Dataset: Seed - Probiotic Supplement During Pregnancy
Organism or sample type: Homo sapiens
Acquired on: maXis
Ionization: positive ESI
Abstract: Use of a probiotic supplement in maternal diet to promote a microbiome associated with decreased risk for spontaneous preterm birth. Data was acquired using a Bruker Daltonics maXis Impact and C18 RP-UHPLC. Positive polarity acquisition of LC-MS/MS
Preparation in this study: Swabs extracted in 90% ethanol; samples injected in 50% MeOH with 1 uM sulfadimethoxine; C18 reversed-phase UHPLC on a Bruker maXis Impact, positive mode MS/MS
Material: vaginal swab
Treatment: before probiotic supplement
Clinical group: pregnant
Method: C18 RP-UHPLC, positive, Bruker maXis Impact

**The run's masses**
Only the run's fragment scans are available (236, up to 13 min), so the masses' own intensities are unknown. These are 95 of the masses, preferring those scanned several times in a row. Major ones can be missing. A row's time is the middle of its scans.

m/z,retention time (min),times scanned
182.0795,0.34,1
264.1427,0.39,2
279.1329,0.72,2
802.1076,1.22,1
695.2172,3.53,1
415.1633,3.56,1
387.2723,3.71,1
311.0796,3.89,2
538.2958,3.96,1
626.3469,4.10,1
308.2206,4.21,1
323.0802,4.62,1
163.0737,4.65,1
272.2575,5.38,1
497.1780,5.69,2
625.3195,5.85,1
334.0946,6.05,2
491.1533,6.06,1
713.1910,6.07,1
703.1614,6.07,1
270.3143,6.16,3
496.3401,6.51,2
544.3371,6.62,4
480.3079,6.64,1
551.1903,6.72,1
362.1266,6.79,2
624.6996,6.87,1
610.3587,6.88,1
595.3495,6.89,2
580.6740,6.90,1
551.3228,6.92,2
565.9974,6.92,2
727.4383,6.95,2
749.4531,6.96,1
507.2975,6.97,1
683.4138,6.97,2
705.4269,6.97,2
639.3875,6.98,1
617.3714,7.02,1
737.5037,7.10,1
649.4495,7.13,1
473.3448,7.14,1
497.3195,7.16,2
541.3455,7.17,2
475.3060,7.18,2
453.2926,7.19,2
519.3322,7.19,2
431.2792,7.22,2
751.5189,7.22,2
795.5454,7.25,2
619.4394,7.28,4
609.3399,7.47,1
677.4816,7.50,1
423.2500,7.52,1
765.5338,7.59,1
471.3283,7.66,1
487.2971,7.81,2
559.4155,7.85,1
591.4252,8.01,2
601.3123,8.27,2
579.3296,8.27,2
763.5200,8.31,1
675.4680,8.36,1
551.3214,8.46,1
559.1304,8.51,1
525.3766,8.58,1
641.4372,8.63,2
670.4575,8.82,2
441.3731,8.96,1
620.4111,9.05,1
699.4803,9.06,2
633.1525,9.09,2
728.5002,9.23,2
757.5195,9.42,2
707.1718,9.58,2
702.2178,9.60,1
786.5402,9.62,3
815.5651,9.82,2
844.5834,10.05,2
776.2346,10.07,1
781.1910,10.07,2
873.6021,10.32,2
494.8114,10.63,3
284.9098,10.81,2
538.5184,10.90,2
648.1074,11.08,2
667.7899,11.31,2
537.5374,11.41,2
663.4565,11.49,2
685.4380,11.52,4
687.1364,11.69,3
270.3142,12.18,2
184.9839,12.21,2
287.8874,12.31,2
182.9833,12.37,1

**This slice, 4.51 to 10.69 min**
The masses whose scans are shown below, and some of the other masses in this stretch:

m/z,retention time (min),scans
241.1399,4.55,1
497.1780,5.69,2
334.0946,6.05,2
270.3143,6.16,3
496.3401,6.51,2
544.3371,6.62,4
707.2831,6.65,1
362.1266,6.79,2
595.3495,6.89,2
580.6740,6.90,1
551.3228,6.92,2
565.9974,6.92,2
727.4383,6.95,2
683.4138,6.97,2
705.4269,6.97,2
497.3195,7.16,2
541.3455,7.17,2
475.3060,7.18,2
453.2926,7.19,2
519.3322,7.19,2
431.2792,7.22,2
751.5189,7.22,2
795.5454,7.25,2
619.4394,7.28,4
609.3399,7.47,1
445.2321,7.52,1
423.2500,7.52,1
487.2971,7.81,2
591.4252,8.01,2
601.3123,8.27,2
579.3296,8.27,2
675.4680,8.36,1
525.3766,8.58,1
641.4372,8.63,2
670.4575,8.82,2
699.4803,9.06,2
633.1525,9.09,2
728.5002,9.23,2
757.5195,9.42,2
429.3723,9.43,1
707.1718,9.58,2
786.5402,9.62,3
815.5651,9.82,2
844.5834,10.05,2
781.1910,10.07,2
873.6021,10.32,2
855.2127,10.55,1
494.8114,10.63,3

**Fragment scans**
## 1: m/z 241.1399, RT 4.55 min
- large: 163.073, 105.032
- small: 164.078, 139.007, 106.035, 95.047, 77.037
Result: Ranked ion formulas (unconfirmed): C8H21N2O6+, score 0.34.

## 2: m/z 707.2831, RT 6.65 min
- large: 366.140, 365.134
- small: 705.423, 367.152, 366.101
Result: Ranked ion formulas (unconfirmed): C42H43O10+, score 0.10.

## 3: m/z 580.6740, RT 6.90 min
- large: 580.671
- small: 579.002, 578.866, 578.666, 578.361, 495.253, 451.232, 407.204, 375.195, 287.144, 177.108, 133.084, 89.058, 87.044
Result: By mass alone: 89.058 C4H9O2+, 87.044 C4H7O2+. Possible markers: 89.058 (polyethylene glycol unit).

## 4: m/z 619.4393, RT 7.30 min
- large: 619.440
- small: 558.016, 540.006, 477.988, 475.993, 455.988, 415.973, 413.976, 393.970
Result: Ion formula C31H64NaO10+; adduct and structure open. This ion alone may not settle the call.

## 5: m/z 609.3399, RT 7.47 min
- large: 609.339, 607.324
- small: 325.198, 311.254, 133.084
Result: Ion formula probably C34H50NaO8+.

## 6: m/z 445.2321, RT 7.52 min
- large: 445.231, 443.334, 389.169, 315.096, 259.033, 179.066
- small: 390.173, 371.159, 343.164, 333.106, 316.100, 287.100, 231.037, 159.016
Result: Ion formula probably C20H39NaO7P+.
Annotated peaks: 179.066 C8H12NaO3+ | 259.033 C8H13NaO6P+ (C12H26O lost) | 287.100 C11H21NaO5P+ (C9H18O2 lost) | 315.096 C12H21NaO6P+ (C8H18O lost) | 333.106 C12H23NaO7P+ (C8H16 lost) | 371.159 C16H29NaO6P+ (C4H10O lost) | 389.169 C16H31NaO7P+ (C4H8 lost) | 445.231 C20H39NaO7P+ (precursor)

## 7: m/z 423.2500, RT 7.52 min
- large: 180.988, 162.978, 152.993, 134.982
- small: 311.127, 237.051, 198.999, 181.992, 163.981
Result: [M+H]+ of C20H39O7P; best candidate, uncertain: dibutyl 2-dibutoxyphosphorylbutanedioate, CCCCOC(=O)CC(C(=O)OCCCC)P(=O)(OCCCC)OCCCC.
Annotated peaks: 152.993 C3H6O5P+ | 162.978 C4H4O5P+ | 180.988 C4H6O6P+
Ranked candidates for C20H39O7P [M+H]+: dibutyl 2-dibutoxyphosphorylbutanedioate, CCCCOC(=O)CC(C(=O)OCCCC)P(=O)(OCCCC)OCCCC: 64% | something else: 36%

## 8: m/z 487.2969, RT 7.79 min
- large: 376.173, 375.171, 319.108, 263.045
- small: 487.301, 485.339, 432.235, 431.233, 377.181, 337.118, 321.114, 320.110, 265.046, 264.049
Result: [M+H]+ of C29H43O4P; best candidate, uncertain: CC(C)(C)c1cc2c(c(C(C)(C)C)c1)OP(=O)(O)Oc1c(cc(C(C)(C)C)cc1C(C)(C)C)C2.
Annotated peaks: 263.045 C13H12O4P+ | 319.108 C17H20O4P+ (C12H24 lost) | 375.171 C21H28O4P+ (C8H16 lost) | 431.233 C25H36O4P+ (C4H8 lost) | 487.301 C29H44O4P+ (precursor)
Ranked candidates for C29H43O4P [M+H]+: CC(C)(C)c1cc2c(c(C(C)(C)C)c1)OP(=O)(O)Oc1c(cc(C(C)(C)C)cc1C(C)(C)C)C2: 53% | CC(C)(C)c1ccc2c(C(C)(C)C)c1Cc1c(C(C)(C)C)ccc(c1C(C)(C)C)OP(=O)(O)O2: 4% | COP1(=O)Oc2c(cc(C(C)(C)C)cc2C(C)(C)C)-c2cc(C(C)(C)C)cc(C(C)(C)C)c2O1: 4% | CC(C)(C)c1cc2c(c(C(C)(C)C)c1)Cc1c(cc(C(C)(C)C)cc1C(C)(C)C)OP(=O)(O)O2: 4% | something else: 35%

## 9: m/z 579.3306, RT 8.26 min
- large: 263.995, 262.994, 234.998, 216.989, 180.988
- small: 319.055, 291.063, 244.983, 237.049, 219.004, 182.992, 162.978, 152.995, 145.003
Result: C28H52O10P+; most likely C28H51O10P as [M+H]+. No structure assigned. A better scan would help confirm this.
Annotated peaks: 152.995 C3H6O5P+ | 162.978 C4H4O5P+ | 180.988 C4H6O6P+ | 216.989 C7H6O6P+ | 219.004 C7H8O6P+ | 244.983 C8H6O7P+ | 262.994 C8H8O8P+
Ranked candidates for C28H51O10P [M+H]+: CCCCOC(=O)CC(C(=O)OCCCC)P(=O)(OCCCC)C(CC(=O)OCCCC)C(=O)OCCCC (in silico): 13% | something else: 87%

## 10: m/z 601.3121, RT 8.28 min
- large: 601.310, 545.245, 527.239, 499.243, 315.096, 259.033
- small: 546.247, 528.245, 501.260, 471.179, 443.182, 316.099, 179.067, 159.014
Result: Elutes with scan 9, and the two masses fit one molecule, C28H51O10P, as [M+H]+ there and [M+Na]+ here. That would make the ion C28H51NaO10P+.
Annotated peaks: 179.067 C8H12NaO3+ | 443.182 C19H33NaO8P+ (C9H18O2 lost) | 471.179 C20H33NaO9P+ (C8H18O lost) | 527.239 C24H41NaO9P+ (C4H10O lost) | 545.245 C24H43NaO10P+ (C4H8 lost) | 601.310 C28H51NaO10P+ (precursor)

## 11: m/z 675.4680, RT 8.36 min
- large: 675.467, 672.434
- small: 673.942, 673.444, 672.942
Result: Ion formula probably C34H68NaO11+.

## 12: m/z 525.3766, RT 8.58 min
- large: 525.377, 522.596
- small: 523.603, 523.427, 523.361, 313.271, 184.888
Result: Ion formula C28H54NaO7+; adduct and structure open. A better scan would help confirm this.

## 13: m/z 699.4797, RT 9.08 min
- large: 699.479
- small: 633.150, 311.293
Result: Ion formula probably C38H69NO8P+. The selected precursor is its M+1 isotope peak.

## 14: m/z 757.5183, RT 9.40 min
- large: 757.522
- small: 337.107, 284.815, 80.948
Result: Ion formula probably C43H75NaO7P+. This ion alone may not settle the call.

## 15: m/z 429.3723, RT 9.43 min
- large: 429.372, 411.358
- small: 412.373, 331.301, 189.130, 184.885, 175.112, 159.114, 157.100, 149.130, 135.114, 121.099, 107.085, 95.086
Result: Ion formula C29H49O2+; adduct and structure open.
Annotated peaks: 95.086 C7H11+ | 107.085 C8H11+ | 157.100 C12H13+ | 175.112 C12H15O+ | 189.130 C13H17O+ | 331.301 C23H39O+ (C6H10O lost) | 429.372 C29H49O2+ (precursor)

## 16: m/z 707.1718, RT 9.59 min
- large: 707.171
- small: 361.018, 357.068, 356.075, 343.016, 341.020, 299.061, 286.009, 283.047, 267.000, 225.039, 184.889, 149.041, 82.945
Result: Likely siloxane background ion. A better scan would help confirm this.

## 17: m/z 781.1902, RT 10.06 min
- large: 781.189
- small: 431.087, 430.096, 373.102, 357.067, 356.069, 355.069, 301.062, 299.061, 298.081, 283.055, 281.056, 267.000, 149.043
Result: Likely siloxane background ion. A better scan would help confirm this.

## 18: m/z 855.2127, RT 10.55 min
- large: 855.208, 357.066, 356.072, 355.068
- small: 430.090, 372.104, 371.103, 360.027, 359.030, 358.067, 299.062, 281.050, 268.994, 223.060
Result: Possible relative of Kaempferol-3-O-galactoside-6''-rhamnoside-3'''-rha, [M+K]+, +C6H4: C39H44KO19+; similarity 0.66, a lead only.

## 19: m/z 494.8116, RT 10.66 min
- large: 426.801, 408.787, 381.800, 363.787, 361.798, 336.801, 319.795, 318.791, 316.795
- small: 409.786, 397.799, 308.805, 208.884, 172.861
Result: Likely inorganic or metal-containing ion.

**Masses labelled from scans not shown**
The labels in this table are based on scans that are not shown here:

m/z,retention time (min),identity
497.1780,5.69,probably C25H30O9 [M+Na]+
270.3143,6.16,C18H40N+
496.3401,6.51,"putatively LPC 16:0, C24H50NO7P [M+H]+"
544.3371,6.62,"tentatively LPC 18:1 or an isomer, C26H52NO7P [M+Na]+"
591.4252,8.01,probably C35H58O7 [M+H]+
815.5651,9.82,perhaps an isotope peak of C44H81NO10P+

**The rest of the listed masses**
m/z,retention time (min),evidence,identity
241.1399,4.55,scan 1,unassigned
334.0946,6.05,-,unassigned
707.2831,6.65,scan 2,unassigned
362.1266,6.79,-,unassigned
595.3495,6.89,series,"likely a PEG-type polymer or detergent, in a series with steps of C2H4O"
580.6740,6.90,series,"likely a PEG-type polymer or detergent, in a series with steps of C2H4O"
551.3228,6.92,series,"likely a PEG-type polymer or detergent, in a series with steps of C2H4O"
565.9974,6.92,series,"likely a PEG-type polymer or detergent, in a series with steps of C2H4O"
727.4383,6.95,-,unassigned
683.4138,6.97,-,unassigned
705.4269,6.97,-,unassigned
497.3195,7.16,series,"likely a PEG-type polymer or detergent, in a series with steps of C2H4O"
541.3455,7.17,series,"likely a PEG-type polymer or detergent, in a series with steps of C2H4O"
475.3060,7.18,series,"likely a PEG-type polymer or detergent, in a series with steps of C2H4O"
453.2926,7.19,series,"likely a PEG-type polymer or detergent, in a series with steps of C2H4O"
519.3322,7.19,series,"likely a PEG-type polymer or detergent, in a series with steps of C2H4O"
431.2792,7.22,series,"likely a PEG-type polymer or detergent, in a series with steps of C2H4O"
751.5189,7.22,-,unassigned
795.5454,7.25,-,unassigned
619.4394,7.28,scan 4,probably C31H64NaO10+
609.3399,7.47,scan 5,tentatively C34H50NaO8+
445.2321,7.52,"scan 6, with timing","probably [M+Na]+ of the molecule that gives 423.2500 (tentatively dibutyl 2-dibutoxyphosphorylbutanedioate), usually a lab contaminant"
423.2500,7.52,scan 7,"tentatively dibutyl 2-dibutoxyphosphorylbutanedioate, C20H39O7P [M+H]+, usually a lab contaminant"
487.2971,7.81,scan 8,"tentatively CC(C)(C)c1cc2c(c(C(C)(C)C)c1)OP(=O)(O)Oc1c(cc(C(C)(C)C)cc1C(C)(C)C)C2, C29H43O4P [M+H]+, usually a lab contaminant"
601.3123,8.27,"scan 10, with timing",probably [M+Na]+ of the molecule that gives 579.3296 (C28H51O10P)
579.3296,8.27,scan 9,probably C28H51O10P [M+H]+
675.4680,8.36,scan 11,tentatively C34H68NaO11+
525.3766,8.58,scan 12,probably C28H54NaO7+
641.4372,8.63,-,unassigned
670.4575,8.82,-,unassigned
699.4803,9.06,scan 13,perhaps an isotope peak of C38H69NO8P+
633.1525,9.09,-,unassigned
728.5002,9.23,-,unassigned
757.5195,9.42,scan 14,tentatively C43H75NaO7P+
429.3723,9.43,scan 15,C29H49O2+
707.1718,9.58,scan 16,probably a siloxane background ion
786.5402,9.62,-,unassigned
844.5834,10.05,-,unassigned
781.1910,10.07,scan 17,probably a siloxane background ion
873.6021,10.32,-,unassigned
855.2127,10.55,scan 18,unassigned
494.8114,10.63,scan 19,probably an inorganic or metal-containing ion

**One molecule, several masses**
- At 7.52 min, 2 masses probably come from one molecule, tentatively dibutyl 2-dibutoxyphosphorylbutanedioate (C20H39O7P), usually a lab contaminant: 423.2500 [M+H]+ and 445.2321 [M+Na]+.
- At 8.27 min, 2 masses probably come from one molecule, C28H51O10P: 579.3296 [M+H]+ and 601.3123 [M+Na]+.